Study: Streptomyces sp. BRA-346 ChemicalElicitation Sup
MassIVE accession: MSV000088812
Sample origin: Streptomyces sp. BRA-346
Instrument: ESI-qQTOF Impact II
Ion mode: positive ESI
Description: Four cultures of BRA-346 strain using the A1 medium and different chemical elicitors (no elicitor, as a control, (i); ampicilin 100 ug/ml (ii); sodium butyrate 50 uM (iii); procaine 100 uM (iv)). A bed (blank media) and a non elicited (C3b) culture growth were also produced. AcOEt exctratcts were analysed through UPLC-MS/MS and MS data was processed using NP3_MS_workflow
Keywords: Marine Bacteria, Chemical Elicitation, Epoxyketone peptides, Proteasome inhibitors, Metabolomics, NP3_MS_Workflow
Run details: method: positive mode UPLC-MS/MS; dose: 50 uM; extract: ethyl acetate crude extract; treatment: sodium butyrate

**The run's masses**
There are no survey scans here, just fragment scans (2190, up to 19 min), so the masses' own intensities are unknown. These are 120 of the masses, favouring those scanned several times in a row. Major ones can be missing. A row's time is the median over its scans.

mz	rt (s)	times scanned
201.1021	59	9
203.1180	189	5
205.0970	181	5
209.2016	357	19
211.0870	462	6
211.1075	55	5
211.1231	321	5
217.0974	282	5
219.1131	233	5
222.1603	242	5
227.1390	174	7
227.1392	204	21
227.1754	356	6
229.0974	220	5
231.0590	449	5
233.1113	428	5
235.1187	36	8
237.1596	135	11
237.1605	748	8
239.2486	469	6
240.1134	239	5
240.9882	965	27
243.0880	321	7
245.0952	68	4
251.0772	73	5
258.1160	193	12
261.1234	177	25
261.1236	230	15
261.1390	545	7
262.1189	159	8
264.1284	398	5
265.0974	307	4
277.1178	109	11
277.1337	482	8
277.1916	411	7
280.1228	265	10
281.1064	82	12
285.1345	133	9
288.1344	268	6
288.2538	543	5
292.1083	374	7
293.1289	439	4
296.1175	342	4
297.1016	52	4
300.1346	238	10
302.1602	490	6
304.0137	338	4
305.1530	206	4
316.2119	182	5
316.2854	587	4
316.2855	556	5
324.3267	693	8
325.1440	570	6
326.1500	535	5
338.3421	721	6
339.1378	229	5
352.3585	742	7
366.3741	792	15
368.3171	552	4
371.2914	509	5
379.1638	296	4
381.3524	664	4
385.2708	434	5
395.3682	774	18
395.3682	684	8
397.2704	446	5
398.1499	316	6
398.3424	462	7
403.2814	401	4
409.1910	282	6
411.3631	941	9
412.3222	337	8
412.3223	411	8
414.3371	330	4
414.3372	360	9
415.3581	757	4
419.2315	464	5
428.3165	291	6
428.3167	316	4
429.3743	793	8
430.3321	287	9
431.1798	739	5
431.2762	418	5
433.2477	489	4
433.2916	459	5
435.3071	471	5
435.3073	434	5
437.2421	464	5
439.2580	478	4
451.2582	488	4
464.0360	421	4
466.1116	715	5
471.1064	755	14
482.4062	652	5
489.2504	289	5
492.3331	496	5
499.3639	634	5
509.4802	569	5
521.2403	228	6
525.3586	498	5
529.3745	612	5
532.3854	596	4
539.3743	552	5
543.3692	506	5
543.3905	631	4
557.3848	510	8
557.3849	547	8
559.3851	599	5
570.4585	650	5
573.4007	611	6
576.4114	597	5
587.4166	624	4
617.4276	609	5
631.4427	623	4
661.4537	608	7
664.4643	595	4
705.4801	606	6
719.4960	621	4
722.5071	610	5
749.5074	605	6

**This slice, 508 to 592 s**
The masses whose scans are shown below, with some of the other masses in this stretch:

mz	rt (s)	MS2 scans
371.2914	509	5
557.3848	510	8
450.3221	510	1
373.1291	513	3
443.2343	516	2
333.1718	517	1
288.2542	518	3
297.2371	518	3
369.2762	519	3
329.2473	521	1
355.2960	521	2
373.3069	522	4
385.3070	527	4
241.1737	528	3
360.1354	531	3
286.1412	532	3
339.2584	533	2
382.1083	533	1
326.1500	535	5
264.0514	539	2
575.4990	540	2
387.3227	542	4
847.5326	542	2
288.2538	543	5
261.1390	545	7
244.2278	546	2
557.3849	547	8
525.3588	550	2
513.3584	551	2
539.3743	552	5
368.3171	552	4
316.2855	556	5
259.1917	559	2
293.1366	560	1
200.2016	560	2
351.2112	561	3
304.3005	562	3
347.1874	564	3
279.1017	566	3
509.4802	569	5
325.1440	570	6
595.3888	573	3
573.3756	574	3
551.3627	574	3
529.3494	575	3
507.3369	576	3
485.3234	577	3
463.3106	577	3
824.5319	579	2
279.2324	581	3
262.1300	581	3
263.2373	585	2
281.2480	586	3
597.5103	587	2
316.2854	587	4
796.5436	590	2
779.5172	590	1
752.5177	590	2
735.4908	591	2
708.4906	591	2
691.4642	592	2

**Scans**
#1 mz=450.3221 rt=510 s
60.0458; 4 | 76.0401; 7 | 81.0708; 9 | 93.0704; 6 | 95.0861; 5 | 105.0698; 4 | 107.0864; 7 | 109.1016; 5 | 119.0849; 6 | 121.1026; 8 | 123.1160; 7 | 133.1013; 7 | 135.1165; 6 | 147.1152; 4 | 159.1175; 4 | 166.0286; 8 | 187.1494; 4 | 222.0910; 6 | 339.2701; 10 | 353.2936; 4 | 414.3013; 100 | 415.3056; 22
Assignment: [M+H]+ of C26H43NO5; best candidate, uncertain: glycodeoxycholic acid, CC(CCC(=O)NCC(=O)O)C1CCC2C3CCC4CC(O)CCC4(C)C3CC(O)C12C. Likely class: Steroids and steroid derivatives.
Peak formulas, by exact mass: 76.0401 = C2H6NO2+ | 81.0708 = C6H9+ | 93.0704 = C7H9+ | 95.0861 = C7H11+ | 107.0864 = C8H11+ | 109.1016 = C8H13+ | 121.1026 = C9H13+ | 133.1013 = C10H13+ | 135.1165 = C10H15+ | 187.1494 = C14H19+ | 339.2701 = C24H35O+ | 414.3013 = C26H40NO3+ loss of 2 H2O
Candidates for C26H43NO5 [M+H]+, with the chance of each: glycodeoxycholic acid, CC(CCC(=O)NCC(=O)O)C1CCC2C3CCC4CC(O)CCC4(C)C3CC(O)C12C (66%) | Glycoursodeoxycholic acid, CC(CCC(=O)NCC(=O)O)C1CCC2C3C(O)CC4CC(O)CCC4(C)C3CCC12C (5%) | none of these (29%)

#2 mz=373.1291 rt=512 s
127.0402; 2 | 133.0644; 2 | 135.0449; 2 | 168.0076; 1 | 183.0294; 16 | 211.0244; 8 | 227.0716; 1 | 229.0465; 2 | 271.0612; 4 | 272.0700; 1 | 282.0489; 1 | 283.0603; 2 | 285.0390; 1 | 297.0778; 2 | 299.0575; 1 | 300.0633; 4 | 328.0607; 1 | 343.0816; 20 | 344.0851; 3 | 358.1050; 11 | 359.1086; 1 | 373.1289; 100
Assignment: C20H21O7+; most likely C20H20O7 as [M+H]+. No structure assigned.
Peak formulas, by exact mass: 127.0402 = C6H7O3+ | 135.0449 = C8H7O2+ | 183.0294 = C8H7O5+ loss of C12H14O2 | 211.0244 = C9H7O6+ loss of C11H14O | 227.0716 = C14H11O3+ loss of C6H10O4 | 271.0612 = C15H11O5+ loss of C5H10O2 | 283.0603 = C16H11O5+ loss of C4H10O2 | 297.0778 = C17H13O5+ loss of C3H8O2 | 299.0575 = C16H11O6+ loss of C4H10O | 300.0633 = C16H12O6+• | 343.0816 = C18H15O7+ loss of C2H6 | 358.1050 = C19H18O7+• | 373.1289 = C20H21O7+ precursor

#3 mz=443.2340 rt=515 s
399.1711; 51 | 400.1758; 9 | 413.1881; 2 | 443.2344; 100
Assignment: The ion is C28H31N2O3+. Likely class: Benzopyrans.
Peak formulas, by exact mass: 399.1711 = C25H23N2O3+ loss of C3H8 | 443.2344 = C28H31N2O3+ precursor

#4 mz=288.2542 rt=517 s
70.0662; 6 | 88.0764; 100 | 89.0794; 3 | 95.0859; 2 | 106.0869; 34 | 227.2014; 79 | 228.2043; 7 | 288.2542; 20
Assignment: Neutral formula C16H33NO3 ([M+H]+); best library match Lauryl diethanolamide, SMILES CCCCCCCCCCCC(=O)N(CCO)CCO. Chain, branch and double-bond positions are not determined.
Peak formulas, by exact mass: 70.0662 = C4H8N+ | 88.0764 = C4H10NO+ | 95.0859 = C7H11+ | 106.0869 = C4H12NO2+ loss of C12H22O | 227.2014 = C14H27O2+ loss of C2H7NO | 288.2542 = C16H34NO3+ precursor

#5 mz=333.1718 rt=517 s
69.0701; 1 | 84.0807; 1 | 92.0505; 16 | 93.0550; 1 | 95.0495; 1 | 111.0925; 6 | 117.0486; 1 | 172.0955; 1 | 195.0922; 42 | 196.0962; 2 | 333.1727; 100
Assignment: Small ions: 111.0925 C6H11N2+, 92.0505 C6H6N+. Formula: undetermined. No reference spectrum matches.

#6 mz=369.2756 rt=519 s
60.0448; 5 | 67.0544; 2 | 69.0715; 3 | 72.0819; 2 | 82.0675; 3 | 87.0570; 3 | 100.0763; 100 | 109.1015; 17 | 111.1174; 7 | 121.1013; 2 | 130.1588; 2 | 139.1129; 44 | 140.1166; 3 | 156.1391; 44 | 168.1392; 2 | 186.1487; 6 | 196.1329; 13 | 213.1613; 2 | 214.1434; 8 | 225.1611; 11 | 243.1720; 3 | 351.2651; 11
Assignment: The ion is C20H37N2O4+.
Peak formulas, by exact mass: 60.0448 = C2H6NO+ | 100.0763 = C5H10NO+ | 109.1015 = C8H13+ | 111.1174 = C8H15+ | 139.1129 = C9H15O+ | 156.1391 = C9H18NO+ | 225.1611 = C12H21N2O2+ loss of C8H16O2 | 351.2651 = C20H35N2O3+ loss of H2O

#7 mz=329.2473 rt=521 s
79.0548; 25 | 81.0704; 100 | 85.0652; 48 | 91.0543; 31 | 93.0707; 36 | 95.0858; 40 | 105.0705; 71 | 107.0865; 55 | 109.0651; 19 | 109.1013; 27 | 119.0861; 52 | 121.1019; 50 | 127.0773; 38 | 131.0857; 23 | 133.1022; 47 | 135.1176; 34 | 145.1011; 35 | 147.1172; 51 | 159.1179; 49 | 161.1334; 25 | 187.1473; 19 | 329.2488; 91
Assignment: The ion is C22H33O2+. Likely class: Steroids and steroid derivatives.
Peak formulas, by exact mass: 79.0548 = C6H7+ | 81.0704 = C6H9+ | 85.0652 = C5H9O+ | 91.0543 = C7H7+ | 93.0707 = C7H9+ | 95.0858 = C7H11+ | 105.0705 = C8H9+ | 107.0865 = C8H11+ | 109.0651 = C7H9O+ | 109.1013 = C8H13+ | 119.0861 = C9H11+ | 121.1019 = C9H13+ | 131.0857 = C10H11+ loss of C12H22O2 | 133.1022 = C10H13+ loss of C12H20O2 | 135.1176 = C10H15+ loss of C12H18O2 | 145.1011 = C11H13+ loss of C11H20O2 | 147.1172 = C11H15+ loss of C11H18O2 | 159.1179 = C12H15+ loss of C10H18O2 | 161.1334 = C12H17+ loss of C10H16O2 | 329.2488 = C22H33O2+ precursor

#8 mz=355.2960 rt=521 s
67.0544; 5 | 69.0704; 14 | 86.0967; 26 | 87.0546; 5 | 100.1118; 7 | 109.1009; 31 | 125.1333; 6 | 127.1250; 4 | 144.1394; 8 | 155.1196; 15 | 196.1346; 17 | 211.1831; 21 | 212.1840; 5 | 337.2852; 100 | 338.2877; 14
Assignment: C20H39N2O3+; most likely C20H38N2O3 as [M+H]+. No structure assigned.
Peak formulas, by exact mass: 67.0544 = C5H7+ | 69.0704 = C5H9+ | 86.0967 = C5H12N+ | 100.1118 = C6H14N+ | 109.1009 = C8H13+ | 125.1333 = C9H17+ | 144.1394 = C8H18NO+ | 155.1196 = C8H15N2O+ | 196.1346 = C11H18NO2+ loss of C9H21NO | 337.2852 = C20H37N2O2+ loss of H2O

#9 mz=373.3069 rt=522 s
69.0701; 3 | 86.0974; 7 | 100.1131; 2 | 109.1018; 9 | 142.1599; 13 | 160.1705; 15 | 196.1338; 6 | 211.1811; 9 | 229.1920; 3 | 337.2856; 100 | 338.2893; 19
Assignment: C20H41N2O4+; most likely C20H40N2O4 as [M+H]+. No structure assigned. Likely class: Carboxylic acids and derivatives.
Peak formulas, by exact mass: 86.0974 = C5H12N+ | 109.1018 = C8H13+ | 142.1599 = C9H20N+ | 160.1705 = C9H22NO+ | 196.1338 = C11H18NO2+ | 211.1811 = C12H23N2O+ loss of C8H18O3 | 337.2856 = C20H37N2O2+ loss of 2 H2O
Candidates for C20H40N2O4 [M+H]+, with the chance of each: CC(C)CCCCC(=O)NC(CO)C(=O)NC(CC(C)C)C(O)C(C)C (in silico) (15%) | none of these (85%)

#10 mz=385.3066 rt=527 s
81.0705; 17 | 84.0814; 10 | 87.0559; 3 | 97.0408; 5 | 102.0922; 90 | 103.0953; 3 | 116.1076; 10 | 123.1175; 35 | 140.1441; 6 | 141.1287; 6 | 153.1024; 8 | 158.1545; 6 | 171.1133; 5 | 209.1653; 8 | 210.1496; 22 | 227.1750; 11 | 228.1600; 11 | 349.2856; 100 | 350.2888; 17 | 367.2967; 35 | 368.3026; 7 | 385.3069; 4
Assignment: C21H41N2O4+; most likely C21H40N2O4 as [M+H]+. No structure assigned. Likely class: Carboxylic acids and derivatives.
Peak formulas, by exact mass: 81.0705 = C6H9+ | 84.0814 = C5H10N+ | 97.0408 = C4H5N2O+ | 102.0922 = C5H12NO+ | 116.1076 = C6H14NO+ | 123.1175 = C9H15+ | 140.1441 = C9H18N+ | 141.1287 = C9H17O+ | 153.1024 = C8H13N2O+ | 158.1545 = C9H20NO+ | 171.1133 = C8H15N2O2+ | 209.1653 = C12H21N2O+ loss of C9H20O3 | 210.1496 = C12H20NO2+ loss of C9H21NO2 | 228.1600 = C12H22NO3+ loss of C9H19NO | 349.2856 = C21H37N2O2+ loss of 2 H2O | 367.2967 = C21H39N2O3+ loss of H2O | 385.3069 = C21H41N2O4+ precursor

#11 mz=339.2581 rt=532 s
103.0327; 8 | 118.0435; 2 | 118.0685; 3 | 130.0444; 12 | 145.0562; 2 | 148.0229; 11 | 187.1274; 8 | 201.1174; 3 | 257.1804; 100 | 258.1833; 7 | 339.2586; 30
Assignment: Ranked ion formulas (unconfirmed): C18H35N4S+, score 0.72. If right, neutral C18H34N4S, [M+H]+. If C18H35N4S+: fragments: 257.1804 C12H25N4S+, 187.1274 C9H19N2S+, 148.0229 C8H6NS+, 130.0444 C4H8N3S+, 103.0327 C3H7N2S+. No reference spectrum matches.

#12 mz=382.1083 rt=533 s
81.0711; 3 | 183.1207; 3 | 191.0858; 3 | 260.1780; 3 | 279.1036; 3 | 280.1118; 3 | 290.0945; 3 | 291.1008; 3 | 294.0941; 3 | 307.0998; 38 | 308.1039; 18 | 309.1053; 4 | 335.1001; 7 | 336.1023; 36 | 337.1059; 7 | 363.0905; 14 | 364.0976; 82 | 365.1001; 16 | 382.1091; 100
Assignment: Neutral losses: H2O to 364.0976. Ranked ion formulas (unconfirmed): C16H20N3O6S+, score 0.28. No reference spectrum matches.

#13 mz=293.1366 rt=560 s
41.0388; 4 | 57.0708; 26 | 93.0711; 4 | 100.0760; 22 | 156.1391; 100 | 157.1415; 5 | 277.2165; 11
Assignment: Small ions: 156.1391 C9H18NO+, 100.0760 C5H10NO+, 57.0708 C4H9+. Formula: undetermined. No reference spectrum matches.

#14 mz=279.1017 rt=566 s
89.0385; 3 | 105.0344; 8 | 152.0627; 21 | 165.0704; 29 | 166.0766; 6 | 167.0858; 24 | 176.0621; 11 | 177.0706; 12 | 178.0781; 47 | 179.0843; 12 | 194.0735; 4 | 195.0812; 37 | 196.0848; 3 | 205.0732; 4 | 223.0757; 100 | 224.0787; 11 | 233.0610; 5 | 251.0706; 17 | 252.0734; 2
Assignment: C18H15O3+; most likely C18H14O3 as [M+H]+. No structure assigned.
Peak formulas, by exact mass: 105.0344 = C7H5O+ loss of C11H10O2 | 152.0627 = C12H8+• | 165.0704 = C13H9+ loss of C5H6O3 | 167.0858 = C13H11+ loss of C5H4O3 | 176.0621 = C14H8+• | 177.0706 = C14H9+ loss of C4H6O3 | 178.0781 = C14H10+• | 195.0812 = C14H11O+ loss of C4H4O2 | 223.0757 = C15H11O2+ loss of C3H4O | 233.0610 = C16H9O2+ loss of C2H6O | 251.0706 = C16H11O3+ loss of C2H4
Candidates for C18H14O3 [M+H]+, with the chance of each: 2-ethoxy-3-phenylnaphthalene-1,4-dione, CCOC1=C(c2ccccc2)C(=O)c2ccccc2C1=O (34%) | 2-ethoxy-6-phenylnaphthalene-1,4-dione, CCOC1=CC(=O)c2cc(-c3ccccc3)ccc2C1=O (12%) | 2-(4-ethoxyphenyl)naphthalene-1,4-dione, CCOc1ccc(C2=CC(=O)c3ccccc3C2=O)cc1 (5%) | 2-ethoxy-5-phenylnaphthalene-1,4-dione, CCOC1=CC(=O)c2c(cccc2-c2ccccc2)C1=O (3%) | none of these (46%)

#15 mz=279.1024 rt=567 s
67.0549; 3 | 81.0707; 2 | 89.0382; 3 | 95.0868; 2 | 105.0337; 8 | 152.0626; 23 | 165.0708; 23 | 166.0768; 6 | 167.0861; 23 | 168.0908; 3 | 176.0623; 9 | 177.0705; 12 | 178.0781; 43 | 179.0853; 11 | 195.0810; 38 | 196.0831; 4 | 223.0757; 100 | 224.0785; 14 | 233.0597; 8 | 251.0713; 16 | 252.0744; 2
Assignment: C18H15O3+; most likely C18H14O3 as [M+H]+. No structure assigned.
Peak formulas, by exact mass: 105.0337 = C7H5O+ loss of C11H10O2 | 152.0626 = C12H8+• | 165.0708 = C13H9+ loss of C5H6O3 | 167.0861 = C13H11+ loss of C5H4O3 | 177.0705 = C14H9+ loss of C4H6O3 | 178.0781 = C14H10+• | 195.0810 = C14H11O+ loss of C4H4O2 | 223.0757 = C15H11O2+ loss of C3H4O | 233.0597 = C16H9O2+ loss of C2H6O | 251.0713 = C16H11O3+ loss of C2H4
Candidates for C18H14O3 [M+H]+, with the chance of each: 2-ethoxy-3-phenylnaphthalene-1,4-dione, CCOC1=C(c2ccccc2)C(=O)c2ccccc2C1=O (34%) | 2-ethoxy-6-phenylnaphthalene-1,4-dione, CCOC1=CC(=O)c2cc(-c3ccccc3)ccc2C1=O (12%) | 2-(4-ethoxyphenyl)naphthalene-1,4-dione, CCOc1ccc(C2=CC(=O)c3ccccc3C2=O)cc1 (5%) | 2-ethoxy-5-phenylnaphthalene-1,4-dione, CCOC1=CC(=O)c2c(cccc2-c2ccccc2)C1=O (3%) | none of these (46%)

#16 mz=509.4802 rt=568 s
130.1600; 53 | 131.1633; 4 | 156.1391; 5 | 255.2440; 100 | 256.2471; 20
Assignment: The ion is C30H61N4O2+.
Peak formulas, by exact mass: 130.1600 = C8H20N+ | 156.1391 = C9H18NO+ | 255.2440 = C15H31N2O+

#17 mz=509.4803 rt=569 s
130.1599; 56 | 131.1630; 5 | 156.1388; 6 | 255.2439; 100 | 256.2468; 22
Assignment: The ion is C30H61N4O2+.
Peak formulas, by exact mass: 130.1599 = C8H20N+ | 156.1388 = C9H18NO+ | 255.2439 = C15H31N2O+

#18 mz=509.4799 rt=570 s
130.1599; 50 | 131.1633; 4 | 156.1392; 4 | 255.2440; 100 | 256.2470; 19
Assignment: The ion is C30H61N4O2+.
Peak formulas, by exact mass: 130.1599 = C8H20N+ | 156.1392 = C9H18NO+ | 255.2440 = C15H31N2O+

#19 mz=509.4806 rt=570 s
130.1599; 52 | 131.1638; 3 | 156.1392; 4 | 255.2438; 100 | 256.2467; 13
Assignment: The ion is C30H61N4O2+.
Peak formulas, by exact mass: 130.1599 = C8H20N+ | 156.1392 = C9H18NO+ | 255.2438 = C15H31N2O+

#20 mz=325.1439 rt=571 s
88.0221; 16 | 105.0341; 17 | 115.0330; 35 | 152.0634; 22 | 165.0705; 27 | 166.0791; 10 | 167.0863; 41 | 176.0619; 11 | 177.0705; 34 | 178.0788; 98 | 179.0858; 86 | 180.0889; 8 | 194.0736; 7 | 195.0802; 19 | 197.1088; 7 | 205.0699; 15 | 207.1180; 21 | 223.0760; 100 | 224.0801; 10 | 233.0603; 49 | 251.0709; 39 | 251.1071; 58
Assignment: The ion is C20H21O4+.
Peak formulas, by exact mass: 105.0341 = C7H5O+ | 152.0634 = C12H8+• | 165.0705 = C13H9+ loss of C7H12O4 | 167.0863 = C13H11+ loss of C7H10O4 | 177.0705 = C14H9+ loss of C6H12O4 | 178.0788 = C14H10+• | 179.0858 = C14H11+ loss of C6H10O4 | 207.1180 = C16H15+ loss of C4H6O4 | 223.0760 = C15H11O2+ loss of C5H10O2 | 251.0709 = C16H11O3+ loss of C4H10O | 251.1071 = C17H15O2+ loss of C3H6O2

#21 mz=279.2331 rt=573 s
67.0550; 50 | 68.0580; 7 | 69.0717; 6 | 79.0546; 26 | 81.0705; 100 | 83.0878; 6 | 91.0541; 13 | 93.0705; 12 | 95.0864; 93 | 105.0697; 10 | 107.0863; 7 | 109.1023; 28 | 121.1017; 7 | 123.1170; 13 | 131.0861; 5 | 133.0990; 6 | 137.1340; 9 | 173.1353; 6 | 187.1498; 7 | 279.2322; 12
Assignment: The ion is C18H31O2+. Likely class: Fatty Acyls.
Peak formulas, by exact mass: 67.0550 = C5H7+ | 79.0546 = C6H7+ | 81.0705 = C6H9+ loss of C12H22O2 | 91.0541 = C7H7+ loss of C11H24O2 | 93.0705 = C7H9+ loss of C11H22O2 | 95.0864 = C7H11+ loss of C11H20O2 | 105.0697 = C8H9+ loss of C10H22O2 | 107.0863 = C8H11+ loss of C10H20O2 | 109.1023 = C8H13+ loss of C10H18O2 | 121.1017 = C9H13+ loss of C9H18O2 | 123.1170 = C9H15+ loss of C9H16O2 | 131.0861 = C10H11+ | 137.1340 = C10H17+ loss of C8H14O2 | 279.2322 = C18H31O2+ precursor

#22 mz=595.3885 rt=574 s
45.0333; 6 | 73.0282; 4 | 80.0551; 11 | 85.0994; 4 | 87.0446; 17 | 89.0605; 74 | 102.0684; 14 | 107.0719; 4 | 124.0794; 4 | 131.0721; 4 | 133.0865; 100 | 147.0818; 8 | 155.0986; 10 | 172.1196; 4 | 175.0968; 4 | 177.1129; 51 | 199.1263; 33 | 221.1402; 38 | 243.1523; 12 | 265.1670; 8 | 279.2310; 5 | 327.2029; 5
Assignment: Small ions: 133.0865 C6H13O3+, 89.0605 C4H9O2+, 87.0446 C4H7O2+, 45.0333 C2H5O+. Commonly read as 133.0865 (polyethylene glycol unit), 89.0605 (polyethylene glycol unit), though other structures fit. Formula: undetermined. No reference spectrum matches.

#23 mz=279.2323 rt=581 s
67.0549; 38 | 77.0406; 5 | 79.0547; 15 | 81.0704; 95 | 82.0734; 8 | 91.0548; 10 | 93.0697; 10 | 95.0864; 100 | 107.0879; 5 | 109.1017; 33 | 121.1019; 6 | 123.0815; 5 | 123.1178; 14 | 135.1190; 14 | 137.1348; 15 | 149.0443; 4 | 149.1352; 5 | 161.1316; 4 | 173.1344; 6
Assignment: The ion is C18H31O2+. Likely class: Fatty Acyls.
Peak formulas, by exact mass: 67.0549 = C5H7+ | 79.0547 = C6H7+ | 81.0704 = C6H9+ loss of C12H22O2 | 91.0548 = C7H7+ loss of C11H24O2 | 93.0697 = C7H9+ loss of C11H22O2 | 95.0864 = C7H11+ loss of C11H20O2 | 109.1017 = C8H13+ loss of C10H18O2 | 121.1019 = C9H13+ loss of C9H18O2 | 123.0815 = C8H11O+ loss of C10H20O | 123.1178 = C9H15+ loss of C9H16O2

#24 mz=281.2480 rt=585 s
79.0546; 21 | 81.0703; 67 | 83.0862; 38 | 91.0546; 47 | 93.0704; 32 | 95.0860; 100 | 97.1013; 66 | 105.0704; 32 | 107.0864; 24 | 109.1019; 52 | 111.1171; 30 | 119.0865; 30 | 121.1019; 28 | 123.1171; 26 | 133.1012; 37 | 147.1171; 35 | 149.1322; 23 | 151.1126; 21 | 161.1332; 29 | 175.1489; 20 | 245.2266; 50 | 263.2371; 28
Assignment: The ion is C18H33O2+. Likely class: Fatty Acyls.
Peak formulas, by exact mass: 79.0546 = C6H7+ | 81.0703 = C6H9+ | 83.0862 = C6H11+ loss of C12H22O2 | 91.0546 = C7H7+ | 93.0704 = C7H9+ loss of C11H24O2 | 95.0860 = C7H11+ loss of C11H22O2 | 97.1013 = C7H13+ loss of C11H20O2 | 105.0704 = C8H9+ | 107.0864 = C8H11+ loss of C10H22O2 | 109.1019 = C8H13+ loss of C10H20O2 | 111.1171 = C8H15+ loss of C10H18O2 | 119.0865 = C9H11+ | 121.1019 = C9H13+ loss of C9H20O2 | 123.1171 = C9H15+ loss of C9H18O2 | 133.1012 = C10H13+ | 147.1171 = C11H15+ | 149.1322 = C11H17+ loss of C7H16O2 | 151.1126 = C10H15O+ loss of C8H18O | 245.2266 = C18H29+ loss of 2 H2O | 263.2371 = C18H31O+ loss of H2O

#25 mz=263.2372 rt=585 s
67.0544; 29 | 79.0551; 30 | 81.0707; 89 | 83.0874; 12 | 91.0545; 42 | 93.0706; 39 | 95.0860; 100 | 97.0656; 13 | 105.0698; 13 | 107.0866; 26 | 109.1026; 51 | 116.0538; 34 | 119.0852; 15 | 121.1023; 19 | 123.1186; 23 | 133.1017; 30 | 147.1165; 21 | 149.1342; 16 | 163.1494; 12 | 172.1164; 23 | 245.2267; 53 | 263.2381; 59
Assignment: The ion is C18H31O+. Likely class: Fatty Acyls.
Peak formulas, by exact mass: 67.0544 = C5H7+ loss of C13H24O | 79.0551 = C6H7+ loss of C12H24O | 81.0707 = C6H9+ loss of C12H22O | 91.0545 = C7H7+ loss of C11H24O | 93.0706 = C7H9+ loss of C11H22O | 95.0860 = C7H11+ loss of C11H20O | 97.0656 = C6H9O+ loss of C12H22 | 105.0698 = C8H9+ loss of C10H22O | 107.0866 = C8H11+ loss of C10H20O | 109.1026 = C8H13+ loss of C10H18O | 119.0852 = C9H11+ loss of C9H20O | 121.1023 = C9H13+ loss of C9H18O | 133.1017 = C10H13+ loss of C8H18O | 149.1342 = C11H17+ loss of C7H14O | 163.1494 = C12H19+ loss of C6H12O | 245.2267 = C18H29+ loss of H2O | 263.2381 = C18H31O+ precursor

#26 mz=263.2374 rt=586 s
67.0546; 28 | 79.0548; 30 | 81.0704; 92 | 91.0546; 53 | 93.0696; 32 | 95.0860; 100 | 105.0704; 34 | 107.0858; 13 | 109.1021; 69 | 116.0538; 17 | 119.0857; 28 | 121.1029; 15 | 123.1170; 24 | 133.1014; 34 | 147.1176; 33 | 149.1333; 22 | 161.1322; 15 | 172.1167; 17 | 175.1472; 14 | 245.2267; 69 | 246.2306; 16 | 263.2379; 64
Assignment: The ion is C18H31O+. Likely class: Fatty Acyls.
Peak formulas, by exact mass: 67.0546 = C5H7+ loss of C13H24O | 79.0548 = C6H7+ loss of C12H24O | 81.0704 = C6H9+ loss of C12H22O | 91.0546 = C7H7+ loss of C11H24O | 93.0696 = C7H9+ loss of C11H22O | 95.0860 = C7H11+ loss of C11H20O | 105.0704 = C8H9+ loss of C10H22O | 107.0858 = C8H11+ loss of C10H20O | 109.1021 = C8H13+ loss of C10H18O | 119.0857 = C9H11+ loss of C9H20O | 123.1170 = C9H15+ loss of C9H16O | 133.1014 = C10H13+ loss of C8H18O | 147.1176 = C11H15+ loss of C7H16O | 149.1333 = C11H17+ loss of C7H14O | 245.2267 = C18H29+ loss of H2O | 263.2379 = C18H31O+ precursor

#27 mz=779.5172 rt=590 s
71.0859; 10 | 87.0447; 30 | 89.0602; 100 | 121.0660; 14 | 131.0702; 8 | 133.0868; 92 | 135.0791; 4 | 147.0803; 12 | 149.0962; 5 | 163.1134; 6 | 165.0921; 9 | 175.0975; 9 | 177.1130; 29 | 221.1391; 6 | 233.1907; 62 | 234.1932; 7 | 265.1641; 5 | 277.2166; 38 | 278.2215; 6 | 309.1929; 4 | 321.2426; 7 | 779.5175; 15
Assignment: [M+H]+ of C40H74O14; best candidate, uncertain: Triton X-100.13, CC(C)(C)CC(C)(C)c1ccc(OCCOCCOCCOCCOCCOCCOCCOCCOCCOCCOCCOCCOCCO)cc1. Likely class: Benzene and substituted derivatives.
Peak formulas, by exact mass: 71.0859 = C5H11+ | 87.0447 = C4H7O2+ | 89.0602 = C4H9O2+ | 121.0660 = C8H9O+ | 131.0702 = C6H11O3+ | 133.0868 = C6H13O3+ | 147.0803 = C10H11O+ | 149.0962 = C10H13O+ | 163.1134 = C11H15O+ | 165.0921 = C10H13O2+ | 175.0975 = C8H15O4+ | 177.1130 = C8H17O4+ | 221.1391 = C10H21O5+ | 233.1907 = C16H25O+ | 277.2166 = C18H29O2+ | 309.1929 = C14H29O7+ | 321.2426 = C20H33O3+ | 779.5175 = C40H75O14+ precursor
Candidates for C40H74O14 [M+H]+, with the chance of each: Triton X-100.13, CC(C)(C)CC(C)(C)c1ccc(OCCOCCOCCOCCOCCOCCOCCOCCOCCOCCOCCOCCOCCO)cc1 (52%) | CCCCCCCCc1ccc(OCCOCCOCCOCCOCCOCCOCCOCCOCCOCCOCCOCCOCCO)cc1 (5%) | none of these (43%)

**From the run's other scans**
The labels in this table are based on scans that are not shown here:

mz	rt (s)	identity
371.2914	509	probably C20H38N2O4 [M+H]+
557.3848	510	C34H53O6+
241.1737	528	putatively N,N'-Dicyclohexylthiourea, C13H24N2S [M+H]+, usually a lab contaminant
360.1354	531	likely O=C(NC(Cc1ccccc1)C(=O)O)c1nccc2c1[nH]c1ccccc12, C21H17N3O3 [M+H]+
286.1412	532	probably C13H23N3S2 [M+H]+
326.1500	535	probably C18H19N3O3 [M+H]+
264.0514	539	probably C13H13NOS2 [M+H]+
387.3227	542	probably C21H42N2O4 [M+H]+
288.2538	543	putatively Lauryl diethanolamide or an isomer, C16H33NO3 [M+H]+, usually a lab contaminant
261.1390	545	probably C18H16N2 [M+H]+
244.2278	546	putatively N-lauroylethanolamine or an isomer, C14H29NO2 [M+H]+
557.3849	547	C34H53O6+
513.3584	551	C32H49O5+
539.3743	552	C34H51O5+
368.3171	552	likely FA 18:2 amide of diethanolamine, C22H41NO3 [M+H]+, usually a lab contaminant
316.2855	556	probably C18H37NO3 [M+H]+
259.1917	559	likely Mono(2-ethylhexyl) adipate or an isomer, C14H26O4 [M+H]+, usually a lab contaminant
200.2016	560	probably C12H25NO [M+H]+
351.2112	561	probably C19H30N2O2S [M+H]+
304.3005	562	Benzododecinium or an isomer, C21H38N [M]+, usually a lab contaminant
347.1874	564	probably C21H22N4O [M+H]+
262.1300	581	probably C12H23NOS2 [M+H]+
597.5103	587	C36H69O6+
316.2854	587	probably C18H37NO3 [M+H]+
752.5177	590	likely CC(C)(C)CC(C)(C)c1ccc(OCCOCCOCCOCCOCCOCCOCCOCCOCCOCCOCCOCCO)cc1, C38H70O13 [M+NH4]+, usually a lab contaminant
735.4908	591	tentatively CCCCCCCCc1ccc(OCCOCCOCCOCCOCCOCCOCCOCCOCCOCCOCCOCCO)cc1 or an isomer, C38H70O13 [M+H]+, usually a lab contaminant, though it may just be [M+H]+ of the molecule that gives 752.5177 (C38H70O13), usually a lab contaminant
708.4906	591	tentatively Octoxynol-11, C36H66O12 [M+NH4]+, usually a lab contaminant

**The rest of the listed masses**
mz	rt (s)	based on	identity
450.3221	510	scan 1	tentatively glycodeoxycholic acid, C26H43NO5 [M+H]+
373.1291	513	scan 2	probably C20H20O7 [M+H]+
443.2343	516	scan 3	C28H31N2O3+
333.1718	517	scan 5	not assigned
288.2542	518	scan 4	putatively Lauryl diethanolamide or an isomer, C16H33NO3 [M+H]+, usually a lab contaminant
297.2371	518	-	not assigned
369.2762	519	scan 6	C20H37N2O4+
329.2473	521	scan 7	C22H33O2+
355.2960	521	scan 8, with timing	probably [M+H-H2O]+ of the molecule that gives 373.3069 (C20H40N2O4)
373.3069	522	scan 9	probably C20H40N2O4 [M+H]+
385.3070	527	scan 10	probably C21H40N2O4 [M+H]+
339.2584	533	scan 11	not assigned
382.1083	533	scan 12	not assigned
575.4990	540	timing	probably [2M+H]+ of the molecule that gives 288.2538 (putatively Lauryl diethanolamide or an isomer), usually a lab contaminant
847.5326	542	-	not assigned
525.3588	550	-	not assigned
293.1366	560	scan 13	not assigned
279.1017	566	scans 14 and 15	probably C18H14O3 [M+H]+
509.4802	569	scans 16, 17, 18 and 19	C30H61N4O2+
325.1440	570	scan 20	C20H21O4+
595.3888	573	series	probably a PEG-type polymer or detergent, one of a series with steps of C2H4O
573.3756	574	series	probably a PEG-type polymer or detergent, one of a series with steps of C2H4O
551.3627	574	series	probably a PEG-type polymer or detergent, one of a series with steps of C2H4O
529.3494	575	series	probably a PEG-type polymer or detergent, one of a series with steps of C2H4O
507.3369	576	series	probably a PEG-type polymer or detergent, one of a series with steps of C2H4O
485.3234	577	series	probably a PEG-type polymer or detergent, one of a series with steps of C2H4O
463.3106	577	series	probably a PEG-type polymer or detergent, one of a series with steps of C2H4O
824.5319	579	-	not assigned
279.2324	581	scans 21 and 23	C18H31O2+
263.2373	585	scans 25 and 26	C18H31O+
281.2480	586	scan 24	C18H33O2+
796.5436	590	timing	probably [M+NH4]+ of the molecule that gives 779.5172 (tentatively Triton X-100.13), usually a lab contaminant
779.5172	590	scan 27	tentatively Triton X-100.13, C40H74O14 [M+H]+, usually a lab contaminant
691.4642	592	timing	probably [M+H]+ of the molecule that gives 708.4906 (tentatively Octoxynol-11), usually a lab contaminant

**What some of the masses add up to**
- At 522 s, 2 masses probably come from one molecule, C20H40N2O4: 373.3069 [M+H]+ and 355.2960 [M+H-H2O]+.
- At 543 s, 2 masses probably come from one molecule, putatively Lauryl diethanolamide or an isomer (C16H33NO3), usually a lab contaminant: 288.2538 [M+H]+ and 575.4990 [2M+H]+.
- At 590 s, 2 masses probably come from one molecule, tentatively Triton X-100.13 (C40H74O14), usually a lab contaminant: 779.5172 [M+H]+ and 796.5436 [M+NH4]+.
- At 591 s, 2 masses probably come from one molecule, tentatively Octoxynol-11 (C36H66O12), usually a lab contaminant: 708.4906 [M+NH4]+ and 691.4642 [M+H]+.